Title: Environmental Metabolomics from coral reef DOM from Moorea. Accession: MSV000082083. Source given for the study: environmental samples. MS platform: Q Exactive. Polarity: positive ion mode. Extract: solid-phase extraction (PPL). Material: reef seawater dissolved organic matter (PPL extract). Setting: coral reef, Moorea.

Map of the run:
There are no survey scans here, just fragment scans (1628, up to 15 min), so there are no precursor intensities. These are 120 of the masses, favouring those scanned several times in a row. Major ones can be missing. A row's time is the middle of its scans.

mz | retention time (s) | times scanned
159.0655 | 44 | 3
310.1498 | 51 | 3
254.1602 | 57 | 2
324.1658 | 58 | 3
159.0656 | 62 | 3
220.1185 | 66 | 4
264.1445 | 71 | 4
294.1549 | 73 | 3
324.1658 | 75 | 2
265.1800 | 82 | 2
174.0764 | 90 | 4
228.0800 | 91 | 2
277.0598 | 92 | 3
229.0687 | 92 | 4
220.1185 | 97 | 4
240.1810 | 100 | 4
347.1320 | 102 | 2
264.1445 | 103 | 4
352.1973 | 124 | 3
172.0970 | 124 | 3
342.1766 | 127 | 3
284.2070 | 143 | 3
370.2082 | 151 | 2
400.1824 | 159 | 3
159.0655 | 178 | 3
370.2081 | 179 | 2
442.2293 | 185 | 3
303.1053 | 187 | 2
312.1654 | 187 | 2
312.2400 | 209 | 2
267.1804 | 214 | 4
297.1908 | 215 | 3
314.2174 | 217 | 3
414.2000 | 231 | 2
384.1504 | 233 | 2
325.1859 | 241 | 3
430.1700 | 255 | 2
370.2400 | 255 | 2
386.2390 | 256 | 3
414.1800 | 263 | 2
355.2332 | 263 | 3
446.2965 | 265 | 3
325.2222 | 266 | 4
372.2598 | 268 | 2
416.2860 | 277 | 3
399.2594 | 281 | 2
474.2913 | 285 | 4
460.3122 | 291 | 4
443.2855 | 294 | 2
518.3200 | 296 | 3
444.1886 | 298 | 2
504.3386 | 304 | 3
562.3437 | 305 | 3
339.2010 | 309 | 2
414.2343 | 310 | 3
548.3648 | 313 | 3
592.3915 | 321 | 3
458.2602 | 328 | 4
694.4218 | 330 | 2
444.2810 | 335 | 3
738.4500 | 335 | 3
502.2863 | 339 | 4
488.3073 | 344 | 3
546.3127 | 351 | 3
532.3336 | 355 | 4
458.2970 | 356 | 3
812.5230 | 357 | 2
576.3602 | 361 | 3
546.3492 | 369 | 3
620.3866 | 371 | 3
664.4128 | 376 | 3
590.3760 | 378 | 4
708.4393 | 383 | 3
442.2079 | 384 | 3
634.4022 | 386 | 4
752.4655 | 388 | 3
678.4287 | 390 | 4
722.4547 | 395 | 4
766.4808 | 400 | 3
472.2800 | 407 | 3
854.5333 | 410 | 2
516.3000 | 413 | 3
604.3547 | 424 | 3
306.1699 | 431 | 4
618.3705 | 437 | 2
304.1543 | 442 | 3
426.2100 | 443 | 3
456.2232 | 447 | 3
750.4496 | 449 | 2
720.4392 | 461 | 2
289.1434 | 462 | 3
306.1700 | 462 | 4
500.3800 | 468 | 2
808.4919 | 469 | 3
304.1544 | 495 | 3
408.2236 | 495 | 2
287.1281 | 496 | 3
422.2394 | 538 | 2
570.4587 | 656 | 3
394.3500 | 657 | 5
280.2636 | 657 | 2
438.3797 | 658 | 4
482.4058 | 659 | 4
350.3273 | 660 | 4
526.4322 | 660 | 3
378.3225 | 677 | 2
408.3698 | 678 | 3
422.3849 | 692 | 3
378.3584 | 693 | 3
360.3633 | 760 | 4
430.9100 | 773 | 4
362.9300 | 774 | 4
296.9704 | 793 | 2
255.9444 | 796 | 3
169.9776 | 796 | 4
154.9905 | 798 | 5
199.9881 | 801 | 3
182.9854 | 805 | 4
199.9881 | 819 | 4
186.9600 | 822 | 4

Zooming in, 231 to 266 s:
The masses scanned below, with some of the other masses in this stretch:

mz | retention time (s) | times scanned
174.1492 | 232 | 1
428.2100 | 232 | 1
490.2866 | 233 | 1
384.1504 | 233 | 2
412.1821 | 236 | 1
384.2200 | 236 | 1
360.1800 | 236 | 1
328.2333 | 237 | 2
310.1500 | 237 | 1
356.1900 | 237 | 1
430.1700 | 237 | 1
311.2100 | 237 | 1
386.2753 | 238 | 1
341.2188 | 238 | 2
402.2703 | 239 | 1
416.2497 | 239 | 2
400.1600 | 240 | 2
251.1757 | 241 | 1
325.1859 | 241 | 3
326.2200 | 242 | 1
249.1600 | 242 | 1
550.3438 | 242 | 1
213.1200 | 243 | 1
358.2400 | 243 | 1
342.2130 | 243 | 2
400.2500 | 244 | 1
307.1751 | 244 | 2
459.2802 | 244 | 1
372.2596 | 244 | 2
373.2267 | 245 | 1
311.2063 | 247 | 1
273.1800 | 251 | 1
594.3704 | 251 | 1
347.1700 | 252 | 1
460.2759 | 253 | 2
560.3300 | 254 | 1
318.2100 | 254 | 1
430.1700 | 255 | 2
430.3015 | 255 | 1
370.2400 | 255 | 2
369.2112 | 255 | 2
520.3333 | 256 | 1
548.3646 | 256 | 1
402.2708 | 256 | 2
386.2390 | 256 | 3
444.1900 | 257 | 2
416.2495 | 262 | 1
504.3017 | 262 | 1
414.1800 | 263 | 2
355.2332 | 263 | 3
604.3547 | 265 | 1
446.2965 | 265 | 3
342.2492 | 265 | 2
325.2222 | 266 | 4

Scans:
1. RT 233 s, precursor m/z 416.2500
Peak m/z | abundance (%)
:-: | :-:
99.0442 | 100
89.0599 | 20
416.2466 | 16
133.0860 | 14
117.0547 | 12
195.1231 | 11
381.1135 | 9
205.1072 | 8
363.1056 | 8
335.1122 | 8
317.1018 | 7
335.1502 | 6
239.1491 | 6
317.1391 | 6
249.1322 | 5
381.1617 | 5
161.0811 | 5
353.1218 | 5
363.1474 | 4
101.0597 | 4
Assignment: Likely formula C17H34O10 ([M+NH4]+, ion C17H38NO10+). (p = 0.97).
Fragment ions: 89.0599 = C4H9O2+ | 99.0442 = C5H7O2+ | 101.0597 = C5H9O2+ | 117.0547 = C5H9O3+ | 161.0811 = C7H13O4+ | 195.1231 = C8H19O5+ | 205.1072 = C9H17O5+ | 239.1491 = C10H23O6+ | 416.2466 = C17H38NO10+ (precursor)

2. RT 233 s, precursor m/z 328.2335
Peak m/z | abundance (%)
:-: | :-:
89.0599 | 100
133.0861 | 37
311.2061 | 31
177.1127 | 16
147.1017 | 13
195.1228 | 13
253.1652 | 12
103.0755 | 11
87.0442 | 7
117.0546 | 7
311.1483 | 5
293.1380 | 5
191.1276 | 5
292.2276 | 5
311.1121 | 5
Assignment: Likely formula C14H30O7 ([M+NH4]+, ion C14H34NO7+). (p = 0.98). Class: Organooxygen compounds.
Possible structures for C14H30O7 [M+NH4]+ (probability): OCCCOCCOCCOCCOCCOCCCO (10%) | OCCCOCCCOCCOCCOCCOCCO (in silico) (5%) | CC(O)COC(C)COCCOCCOCCOCCO (in silico) (4%) | other (81%)
Fragment ions: 87.0442 = C4H7O2+ | 89.0599 = C4H9O2+ | 103.0755 = C5H11O2+ | 117.0546 = C5H9O3+ | 147.1017 = C7H15O3+ | 177.1127 = C8H17O4+ | 195.1228 = C8H19O5+ | 253.1652 = C11H25O6+ | 311.2061 = C14H31O7+

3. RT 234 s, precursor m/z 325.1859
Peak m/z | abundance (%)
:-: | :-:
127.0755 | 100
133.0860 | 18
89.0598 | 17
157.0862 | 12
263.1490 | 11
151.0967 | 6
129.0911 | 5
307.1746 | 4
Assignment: Likely formula C14H28O8 ([M+H]+, ion C14H29O8+). (p = 0.99).
Fragment ions: 89.0598 = C4H9O2+ | 127.0755 = C7H11O2+ | 129.0911 = C7H13O2+ | 151.0967 = C6H15O4+ | 157.0862 = C8H13O3+ | 263.1490 = C12H23O6+ | 307.1746 = C14H27O7+

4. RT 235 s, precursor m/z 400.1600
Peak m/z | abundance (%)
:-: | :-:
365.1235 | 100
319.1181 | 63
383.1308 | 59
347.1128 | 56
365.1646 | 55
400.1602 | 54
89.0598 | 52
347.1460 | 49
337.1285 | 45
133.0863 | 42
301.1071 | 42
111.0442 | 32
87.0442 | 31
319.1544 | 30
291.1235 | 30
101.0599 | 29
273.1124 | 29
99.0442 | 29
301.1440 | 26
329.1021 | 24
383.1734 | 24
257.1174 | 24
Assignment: Likely formula C18H22O9 ([M+NH4]+, ion C18H26NO9+). (p = 0.93).
Fragment ions: 87.0442 = C4H7O2+ | 89.0598 = C4H9O2+ | 99.0442 = C5H7O2+ | 101.0599 = C5H9O2+ | 111.0442 = C6H7O2+ | 257.1174 = C16H17O3+ | 273.1124 = C16H17O4+ | 291.1235 = C16H19O5+ | 301.1071 = C17H17O5+ | 319.1181 = C17H19O6+ | 329.1021 = C18H17O6+ | 337.1285 = C17H21O7+ | 347.1128 = C18H19O7+ | 365.1235 = C18H21O8+ | 400.1602 = C18H26NO9+ (precursor)

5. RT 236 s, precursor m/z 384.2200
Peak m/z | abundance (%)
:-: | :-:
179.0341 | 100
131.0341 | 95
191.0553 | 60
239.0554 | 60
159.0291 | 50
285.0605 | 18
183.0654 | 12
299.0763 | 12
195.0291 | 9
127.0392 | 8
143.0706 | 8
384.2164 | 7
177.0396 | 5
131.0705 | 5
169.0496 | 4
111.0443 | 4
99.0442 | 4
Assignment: Fragments with one fitting formula: 159.0291 C6H7O5+, 143.0706 C7H11O3+, 131.0341 C5H7O4+, 127.0392 C6H7O3+.

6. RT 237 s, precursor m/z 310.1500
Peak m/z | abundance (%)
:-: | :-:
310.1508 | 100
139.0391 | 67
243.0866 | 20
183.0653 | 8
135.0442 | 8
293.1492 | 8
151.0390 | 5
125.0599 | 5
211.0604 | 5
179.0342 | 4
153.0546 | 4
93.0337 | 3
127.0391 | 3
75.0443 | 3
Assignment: Likely formula C12H20O8 ([M+NH4]+, ion C12H24NO8+). (p = 0.95).
Fragment ions: 75.0443 = C3H7O2+ | 93.0337 = C6H5O+ | 125.0599 = C7H9O2+ | 127.0391 = C6H7O3+ | 135.0442 = C8H7O2+ | 139.0391 = C7H7O3+ | 151.0390 = C8H7O3+ | 153.0546 = C8H9O3+ | 179.0342 = C9H7O4+ | 183.0653 = C9H11O4+ | 211.0604 = C10H11O5+ | 243.0866 = C11H15O6+ | 310.1508 = C12H24NO8+ (precursor)

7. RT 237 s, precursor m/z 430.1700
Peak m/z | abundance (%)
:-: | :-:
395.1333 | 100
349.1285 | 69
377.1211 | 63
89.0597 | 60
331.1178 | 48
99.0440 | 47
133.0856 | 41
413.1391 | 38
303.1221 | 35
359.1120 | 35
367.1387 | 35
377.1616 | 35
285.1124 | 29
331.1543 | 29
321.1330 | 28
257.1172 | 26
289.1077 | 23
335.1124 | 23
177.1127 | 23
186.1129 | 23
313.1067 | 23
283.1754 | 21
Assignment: Ion formula C19H28NO10+; adduct and structure open. (p = 1.00).
Fragment ions: 89.0597 = C4H9O2+ | 99.0440 = C5H7O2+ | 177.1127 = C8H17O4+ | 186.1129 = C9H16NO3+ | 257.1172 = C16H17O3+ | 285.1124 = C17H17O4+ | 289.1077 = C16H17O5+ | 313.1067 = C18H17O5+ | 321.1330 = C17H21O6+ | 331.1178 = C18H19O6+ | 335.1124 = C17H19O7+ | 349.1285 = C18H21O7+ | 359.1120 = C19H19O7+ | 367.1387 = C18H23O8+ | 395.1333 = C19H23O9+

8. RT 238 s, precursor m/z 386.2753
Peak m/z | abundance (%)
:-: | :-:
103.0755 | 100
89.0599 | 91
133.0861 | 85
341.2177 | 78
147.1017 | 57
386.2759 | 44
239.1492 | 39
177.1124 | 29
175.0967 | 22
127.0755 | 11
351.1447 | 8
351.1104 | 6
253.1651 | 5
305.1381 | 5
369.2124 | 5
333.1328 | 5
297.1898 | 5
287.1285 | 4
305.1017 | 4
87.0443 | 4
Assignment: Tentative composition C17H40NO8+. (p = 0.59).
Fragment ions: 87.0443 = C4H7O2+ | 89.0599 = C4H9O2+ | 103.0755 = C5H11O2+ | 127.0755 = C7H11O2+ | 147.1017 = C7H15O3+ | 175.0967 = C8H15O4+ | 177.1124 = C8H17O4+ | 239.1492 = C10H23O6+ | 253.1651 = C11H25O6+ | 341.2177 = C15H33O8+ | 386.2759 = C17H40NO8+ (precursor)

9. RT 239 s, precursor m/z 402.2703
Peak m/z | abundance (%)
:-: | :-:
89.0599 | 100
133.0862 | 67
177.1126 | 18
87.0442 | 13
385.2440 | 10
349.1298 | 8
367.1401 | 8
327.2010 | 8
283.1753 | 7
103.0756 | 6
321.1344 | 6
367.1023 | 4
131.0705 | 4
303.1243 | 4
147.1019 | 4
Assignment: Likely formula C17H36O9 ([M+NH4]+, ion C17H40NO9+). (p = 0.99). Class: Organooxygen compounds.
Fragment ions: 87.0442 = C4H7O2+ | 89.0599 = C4H9O2+ | 103.0756 = C5H11O2+ | 131.0705 = C6H11O3+ | 147.1019 = C7H15O3+ | 177.1126 = C8H17O4+ | 283.1753 = C12H27O7+ | 327.2010 = C14H31O8+ | 385.2440 = C17H37O9+

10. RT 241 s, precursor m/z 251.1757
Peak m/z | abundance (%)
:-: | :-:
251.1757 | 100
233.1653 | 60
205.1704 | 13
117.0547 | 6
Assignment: Likely formula C14H22N2O2 ([M+H]+, ion C14H23N2O2+). (p = 0.98).
Fragment ions: 205.1704 = C13H21N2+ | 233.1653 = C14H21N2O+ | 251.1757 = C14H23N2O2+ (precursor)

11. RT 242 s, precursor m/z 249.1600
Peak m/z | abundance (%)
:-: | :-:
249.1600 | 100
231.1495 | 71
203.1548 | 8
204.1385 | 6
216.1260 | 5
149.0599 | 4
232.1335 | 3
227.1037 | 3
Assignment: Ion formula C14H21N2O2+; adduct and structure open. (p = 0.97).
Fragment ions: 149.0599 = C9H9O2+ | 203.1548 = C13H19N2+ | 204.1385 = C13H18NO+ | 231.1495 = C14H19N2O+ | 232.1335 = C14H18NO2+ | 249.1600 = C14H21N2O2+ (precursor)

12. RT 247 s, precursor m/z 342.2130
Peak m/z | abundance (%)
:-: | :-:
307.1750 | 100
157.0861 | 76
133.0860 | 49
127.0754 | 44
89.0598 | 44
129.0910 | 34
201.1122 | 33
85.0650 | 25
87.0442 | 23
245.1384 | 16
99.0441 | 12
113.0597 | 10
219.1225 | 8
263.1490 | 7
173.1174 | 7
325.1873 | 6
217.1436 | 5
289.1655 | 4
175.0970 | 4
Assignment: This mass peaks at the same time as that of scan 3, and together they fit one molecule, C14H28O8, as [M+H]+ there and [M+NH4]+ here. That would make the ion C14H32NO8+.
Possible structures for C14H28O8 [M+NH4]+ (probability): formylmethyl hexaethylene glycol, O=CCOCCOCCOCCOCCOCCOCCO (21%) | other (79%)
Fragment ions: 85.0650 = C5H9O+ | 87.0442 = C4H7O2+ | 89.0598 = C4H9O2+ | 99.0441 = C5H7O2+ | 113.0597 = C6H9O2+ | 127.0754 = C7H11O2+ | 129.0910 = C7H13O2+ | 157.0861 = C8H13O3+ | 173.1174 = C9H17O3+ | 175.0970 = C8H15O4+ | 217.1436 = C11H21O4+ | 245.1384 = C12H21O5+ | 263.1490 = C12H23O6+ | 289.1655 = C14H25O6+ | 307.1750 = C14H27O7+

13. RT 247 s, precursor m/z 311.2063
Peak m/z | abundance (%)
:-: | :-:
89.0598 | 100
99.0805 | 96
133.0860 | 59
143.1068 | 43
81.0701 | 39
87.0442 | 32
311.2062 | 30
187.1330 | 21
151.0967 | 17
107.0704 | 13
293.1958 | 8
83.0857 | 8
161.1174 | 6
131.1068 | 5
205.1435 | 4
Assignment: Likely formula C14H30O7 ([M+H]+, ion C14H31O7+). (p = 0.97).
Fragment ions: 81.0701 = C6H9+ | 83.0857 = C6H11+ | 87.0442 = C4H7O2+ | 89.0598 = C4H9O2+ | 99.0805 = C6H11O+ | 107.0704 = C4H11O3+ | 131.1068 = C7H15O2+ | 143.1068 = C8H15O2+ | 151.0967 = C6H15O4+ | 161.1174 = C8H17O3+ | 205.1435 = C10H21O4+ | 293.1958 = C14H29O6+ | 311.2062 = C14H31O7+ (precursor)

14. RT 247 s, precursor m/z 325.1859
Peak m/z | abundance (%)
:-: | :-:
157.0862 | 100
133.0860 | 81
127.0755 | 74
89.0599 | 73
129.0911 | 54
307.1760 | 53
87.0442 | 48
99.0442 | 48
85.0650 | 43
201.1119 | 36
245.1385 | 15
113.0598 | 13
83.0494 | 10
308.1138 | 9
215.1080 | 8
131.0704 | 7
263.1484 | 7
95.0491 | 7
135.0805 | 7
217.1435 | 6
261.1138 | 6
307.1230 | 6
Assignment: Ion formula C14H29O8+; adduct and structure open. (p = 1.00).
Fragment ions: 83.0494 = C5H7O+ | 85.0650 = C5H9O+ | 87.0442 = C4H7O2+ | 89.0599 = C4H9O2+ | 95.0491 = C6H7O+ | 99.0442 = C5H7O2+ | 113.0598 = C6H9O2+ | 127.0755 = C7H11O2+ | 129.0911 = C7H13O2+ | 131.0704 = C6H11O3+ | 135.0805 = C9H11O+ | 157.0862 = C8H13O3+ | 217.1435 = C11H21O4+ | 245.1385 = C12H21O5+ | 263.1484 = C12H23O6+ | 307.1760 = C14H27O7+

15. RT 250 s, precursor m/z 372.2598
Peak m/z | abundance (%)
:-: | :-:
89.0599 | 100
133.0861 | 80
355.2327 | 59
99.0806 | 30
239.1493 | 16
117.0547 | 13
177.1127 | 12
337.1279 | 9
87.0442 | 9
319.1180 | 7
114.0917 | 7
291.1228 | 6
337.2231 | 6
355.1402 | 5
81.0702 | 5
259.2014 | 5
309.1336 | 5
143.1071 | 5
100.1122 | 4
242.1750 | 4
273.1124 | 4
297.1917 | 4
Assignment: Likely formula C16H34O8 ([M+NH4]+, ion C16H38NO8+). (p = 0.96).
Fragment ions: 81.0702 = C6H9+ | 87.0442 = C4H7O2+ | 89.0599 = C4H9O2+ | 99.0806 = C6H11O+ | 117.0547 = C5H9O3+ | 143.1071 = C8H15O2+ | 177.1127 = C8H17O4+ | 239.1493 = C10H23O6+ | 242.1750 = C13H24NO3+ | 297.1917 = C13H29O7+ | 337.2231 = C16H33O7+ | 355.2327 = C16H35O8+

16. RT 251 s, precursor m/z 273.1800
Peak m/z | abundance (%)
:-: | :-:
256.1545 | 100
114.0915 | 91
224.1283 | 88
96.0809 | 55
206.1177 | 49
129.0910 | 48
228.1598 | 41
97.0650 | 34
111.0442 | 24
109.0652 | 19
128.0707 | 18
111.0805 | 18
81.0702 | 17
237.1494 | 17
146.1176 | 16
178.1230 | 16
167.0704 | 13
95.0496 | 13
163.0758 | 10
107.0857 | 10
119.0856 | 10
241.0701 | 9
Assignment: Likely formula C13H24N2O4 ([M+H]+, ion C13H25N2O4+). (p = 0.93). Class: Fatty Acyls.
Possible structures for C13H24N2O4 [M+H]+ (probability): COC(=O)CCCCCNC(=O)CCCCC(N)=O (in silico) (19%) | other (81%)
Fragment ions: 81.0702 = C6H9+ | 95.0496 = C6H7O+ | 96.0809 = C6H10N+ | 97.0650 = C6H9O+ | 107.0857 = C8H11+ | 109.0652 = C7H9O+ | 111.0442 = C6H7O2+ | 111.0805 = C7H11O+ | 114.0915 = C6H12NO+ | 119.0856 = C9H11+ | 128.0707 = C6H10NO2+ | 129.0910 = C7H13O2+ | 146.1176 = C7H16NO2+ | 163.0758 = C10H11O2+ | 178.1230 = C11H16NO+ | 206.1177 = C12H16NO2+ | 224.1283 = C12H18NO3+ | 228.1598 = C12H22NO3+ | 256.1545 = C13H22NO4+

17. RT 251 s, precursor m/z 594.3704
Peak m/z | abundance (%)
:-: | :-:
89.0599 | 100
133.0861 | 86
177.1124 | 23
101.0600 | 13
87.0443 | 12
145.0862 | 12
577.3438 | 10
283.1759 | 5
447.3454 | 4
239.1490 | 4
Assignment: Likely formula C25H52O14 ([M+NH4]+, ion C25H56NO14+). (p = 0.97). Class: Glycerolipids.
Possible structures for C25H52O14 [M+NH4]+ (probability): OCCOCCOCCOCCOCCOCCOCC(O)COCCOCCOCCOCCOCCO (in silico) (7%) | OCCOCCOCCOCCOCCOCCOCCOCCOCCOCCOCCOCC(O)CO (in silico) (5%) | COC(O)COCCOCCOCCOCCOCCOCCOCCOCCOCCOCCOCCO (4%) | OCCOCCOCCOCCOCCOCCOCCOCC(O)COCCOCCOCCOCCO (in silico) (3%) | other (81%)
Fragment ions: 87.0443 = C4H7O2+ | 89.0599 = C4H9O2+ | 101.0600 = C5H9O2+ | 145.0862 = C7H13O3+ | 177.1124 = C8H17O4+ | 239.1490 = C10H23O6+ | 283.1759 = C12H27O7+ | 577.3438 = C25H53O14+

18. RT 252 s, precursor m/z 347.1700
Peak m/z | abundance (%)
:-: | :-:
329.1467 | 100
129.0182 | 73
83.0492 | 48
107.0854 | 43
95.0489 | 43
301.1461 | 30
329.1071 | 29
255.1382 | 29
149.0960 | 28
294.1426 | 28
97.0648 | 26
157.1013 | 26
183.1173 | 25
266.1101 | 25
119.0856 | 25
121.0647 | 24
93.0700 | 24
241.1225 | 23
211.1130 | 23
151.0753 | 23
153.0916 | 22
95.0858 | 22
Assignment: Fragments with one fitting formula: 153.0916 C9H13O2+, 149.0960 C10H13O+, 129.0182 C5H5O4+, 121.0647 C8H9O+, 119.0856 C9H11+, 107.0854 C8H11+, 97.0648 C6H9O+, 95.0858 C7H11+, 95.0489 C6H7O+, 93.0700 C7H9+, 83.0492 C5H7O+.

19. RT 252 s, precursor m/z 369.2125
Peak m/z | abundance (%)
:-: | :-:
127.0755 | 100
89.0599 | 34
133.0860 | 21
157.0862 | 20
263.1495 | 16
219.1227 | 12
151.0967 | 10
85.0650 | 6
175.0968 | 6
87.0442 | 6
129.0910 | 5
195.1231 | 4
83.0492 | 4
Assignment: Likely formula C16H32O9 ([M+H]+, ion C16H33O9+). (p = 0.95).
Fragment ions: 83.0492 = C5H7O+ | 85.0650 = C5H9O+ | 87.0442 = C4H7O2+ | 89.0599 = C4H9O2+ | 127.0755 = C7H11O2+ | 129.0910 = C7H13O2+ | 151.0967 = C6H15O4+ | 157.0862 = C8H13O3+ | 175.0968 = C8H15O4+ | 195.1231 = C8H19O5+ | 219.1227 = C10H19O5+ | 263.1495 = C12H23O6+

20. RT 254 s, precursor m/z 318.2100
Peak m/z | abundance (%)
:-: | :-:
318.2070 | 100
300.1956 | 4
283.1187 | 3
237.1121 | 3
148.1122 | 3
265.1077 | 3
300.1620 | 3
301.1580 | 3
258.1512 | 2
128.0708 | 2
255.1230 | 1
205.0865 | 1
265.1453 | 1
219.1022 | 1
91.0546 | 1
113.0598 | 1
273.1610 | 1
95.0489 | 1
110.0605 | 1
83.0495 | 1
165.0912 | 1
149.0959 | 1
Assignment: Fragments with one fitting formula: 128.0708 C6H10NO2+, 113.0598 C6H9O2+, 110.0605 C6H8NO+, 95.0489 C6H7O+, 91.0546 C7H7+, 83.0495 C5H7O+.

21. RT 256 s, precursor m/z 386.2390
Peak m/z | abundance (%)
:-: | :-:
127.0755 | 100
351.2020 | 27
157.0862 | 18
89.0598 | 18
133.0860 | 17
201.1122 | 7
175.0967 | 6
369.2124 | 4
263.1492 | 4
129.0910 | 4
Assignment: Appears at about the same time as scan 19, and the two masses fit one molecule, C16H32O9, as [M+H]+ there and [M+NH4]+ here. So this ion is probably C16H36NO9+.
Fragment ions: 89.0598 = C4H9O2+ | 127.0755 = C7H11O2+ | 129.0910 = C7H13O2+ | 157.0862 = C8H13O3+ | 175.0967 = C8H15O4+ | 201.1122 = C10H17O4+ | 351.2020 = C16H31O8+ | 369.2124 = C16H33O9+

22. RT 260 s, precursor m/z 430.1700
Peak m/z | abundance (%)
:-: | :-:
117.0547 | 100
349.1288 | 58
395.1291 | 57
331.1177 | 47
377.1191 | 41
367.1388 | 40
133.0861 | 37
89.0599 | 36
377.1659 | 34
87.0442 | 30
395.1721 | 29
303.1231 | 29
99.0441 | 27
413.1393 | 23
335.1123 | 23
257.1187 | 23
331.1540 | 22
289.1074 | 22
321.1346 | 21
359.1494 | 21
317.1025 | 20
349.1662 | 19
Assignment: Likely formula C19H24O10 ([M+NH4]+, ion C19H28NO10+). (p = 0.96).
Fragment ions: 87.0442 = C4H7O2+ | 89.0599 = C4H9O2+ | 99.0441 = C5H7O2+ | 117.0547 = C5H9O3+ | 289.1074 = C16H17O5+ | 303.1231 = C17H19O5+ | 317.1025 = C17H17O6+ | 321.1346 = C17H21O6+ | 331.1177 = C18H19O6+ | 335.1123 = C17H19O7+ | 349.1288 = C18H21O7+ | 367.1388 = C18H23O8+

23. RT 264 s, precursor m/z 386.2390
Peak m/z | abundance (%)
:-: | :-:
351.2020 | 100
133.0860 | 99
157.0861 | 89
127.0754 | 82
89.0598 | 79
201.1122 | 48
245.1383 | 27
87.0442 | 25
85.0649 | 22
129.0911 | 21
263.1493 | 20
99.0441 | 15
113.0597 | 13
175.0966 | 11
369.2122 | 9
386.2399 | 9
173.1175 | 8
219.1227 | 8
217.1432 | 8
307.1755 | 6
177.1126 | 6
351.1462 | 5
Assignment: Comes out with scan 19, and the two masses fit one molecule, C16H32O9, as [M+H]+ there and [M+NH4]+ here. The ion is then C16H36NO9+.
Fragment ions: 85.0649 = C5H9O+ | 87.0442 = C4H7O2+ | 89.0598 = C4H9O2+ | 99.0441 = C5H7O2+ | 113.0597 = C6H9O2+ | 127.0754 = C7H11O2+ | 129.0911 = C7H13O2+ | 157.0861 = C8H13O3+ | 173.1175 = C9H17O3+ | 175.0966 = C8H15O4+ | 177.1126 = C8H17O4+ | 201.1122 = C10H17O4+ | 307.1755 = C14H27O7+ | 351.2020 = C16H31O8+ | 369.2122 = C16H33O9+ | 386.2399 = C16H36NO9+ (precursor)

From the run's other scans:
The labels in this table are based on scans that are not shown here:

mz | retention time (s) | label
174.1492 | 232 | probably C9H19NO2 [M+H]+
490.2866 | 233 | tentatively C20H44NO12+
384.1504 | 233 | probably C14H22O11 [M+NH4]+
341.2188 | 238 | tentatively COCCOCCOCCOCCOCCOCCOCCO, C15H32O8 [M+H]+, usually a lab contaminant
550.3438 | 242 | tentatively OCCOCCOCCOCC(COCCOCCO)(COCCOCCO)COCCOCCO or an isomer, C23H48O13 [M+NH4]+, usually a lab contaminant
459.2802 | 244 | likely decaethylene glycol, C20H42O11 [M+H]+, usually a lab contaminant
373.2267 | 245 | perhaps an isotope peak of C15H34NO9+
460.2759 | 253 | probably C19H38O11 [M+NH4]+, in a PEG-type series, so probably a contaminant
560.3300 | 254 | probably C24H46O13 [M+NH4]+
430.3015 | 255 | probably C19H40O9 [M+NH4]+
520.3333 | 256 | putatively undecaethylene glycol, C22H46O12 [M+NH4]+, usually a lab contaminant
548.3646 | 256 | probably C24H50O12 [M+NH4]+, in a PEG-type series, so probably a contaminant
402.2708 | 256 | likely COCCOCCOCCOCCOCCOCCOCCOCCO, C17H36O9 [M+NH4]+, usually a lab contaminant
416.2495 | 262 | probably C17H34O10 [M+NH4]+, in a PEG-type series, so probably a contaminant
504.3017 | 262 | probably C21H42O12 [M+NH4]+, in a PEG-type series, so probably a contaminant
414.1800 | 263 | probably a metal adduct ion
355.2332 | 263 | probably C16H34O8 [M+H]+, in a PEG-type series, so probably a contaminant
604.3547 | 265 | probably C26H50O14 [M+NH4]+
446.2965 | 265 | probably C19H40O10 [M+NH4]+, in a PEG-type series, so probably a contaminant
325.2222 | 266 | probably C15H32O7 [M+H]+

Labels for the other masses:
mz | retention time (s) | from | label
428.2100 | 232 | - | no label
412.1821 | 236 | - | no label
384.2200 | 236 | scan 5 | no label
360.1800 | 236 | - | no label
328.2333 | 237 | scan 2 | probably C14H30O7 [M+NH4]+, in a PEG-type series, so probably a contaminant
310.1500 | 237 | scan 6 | probably C12H20O8 [M+NH4]+
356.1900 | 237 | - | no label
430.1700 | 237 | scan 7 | C19H28NO10+
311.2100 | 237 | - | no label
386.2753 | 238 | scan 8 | tentatively C17H40NO8+
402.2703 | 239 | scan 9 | probably C17H36O9 [M+NH4]+, in a PEG-type series, so probably a contaminant
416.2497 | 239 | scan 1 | probably C17H34O10 [M+NH4]+, in a PEG-type series, so probably a contaminant
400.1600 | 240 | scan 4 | probably C18H22O9 [M+NH4]+
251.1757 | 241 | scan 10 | probably C14H22N2O2 [M+H]+
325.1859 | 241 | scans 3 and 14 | probably C14H28O8 [M+H]+
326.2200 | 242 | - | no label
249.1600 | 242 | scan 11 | C14H21N2O2+
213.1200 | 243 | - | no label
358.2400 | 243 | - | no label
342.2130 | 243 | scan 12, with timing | probably [M+NH4]+ of the molecule that gives 325.1859 (C14H28O8)
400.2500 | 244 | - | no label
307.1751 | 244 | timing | probably [M+H-H2O]+ of the molecule that gives 325.1859 (C14H28O8)
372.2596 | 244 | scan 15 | probably C16H34O8 [M+NH4]+, in a PEG-type series, so probably a contaminant
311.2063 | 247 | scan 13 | probably C14H30O7 [M+H]+, in a PEG-type series, so probably a contaminant
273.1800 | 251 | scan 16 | probably C13H24N2O4 [M+H]+
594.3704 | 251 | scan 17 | probably C25H52O14 [M+NH4]+, in a PEG-type series, so probably a contaminant
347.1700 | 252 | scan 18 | no label
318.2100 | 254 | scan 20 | no label
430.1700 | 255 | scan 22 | probably C19H24O10 [M+NH4]+
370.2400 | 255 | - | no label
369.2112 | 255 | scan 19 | probably C16H32O9 [M+H]+
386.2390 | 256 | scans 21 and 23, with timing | probably [M+NH4]+ of the molecule that gives 369.2112 (C16H32O9)
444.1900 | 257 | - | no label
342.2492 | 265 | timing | probably [M+NH4]+ of the molecule that gives 325.2222 (C15H32O7)

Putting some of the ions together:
- At 241 s, 3 masses probably come from one molecule, C14H28O8: 325.1859 [M+H]+, 342.2130 [M+NH4]+ and 307.1751 [M+H-H2O]+.
- At 255 s, 2 masses probably come from one molecule, C16H32O9: 369.2112 [M+H]+ and 386.2390 [M+NH4]+.
- At 266 s, 2 masses probably come from one molecule, C15H32O7: 325.2222 [M+H]+ and 342.2492 [M+NH4]+.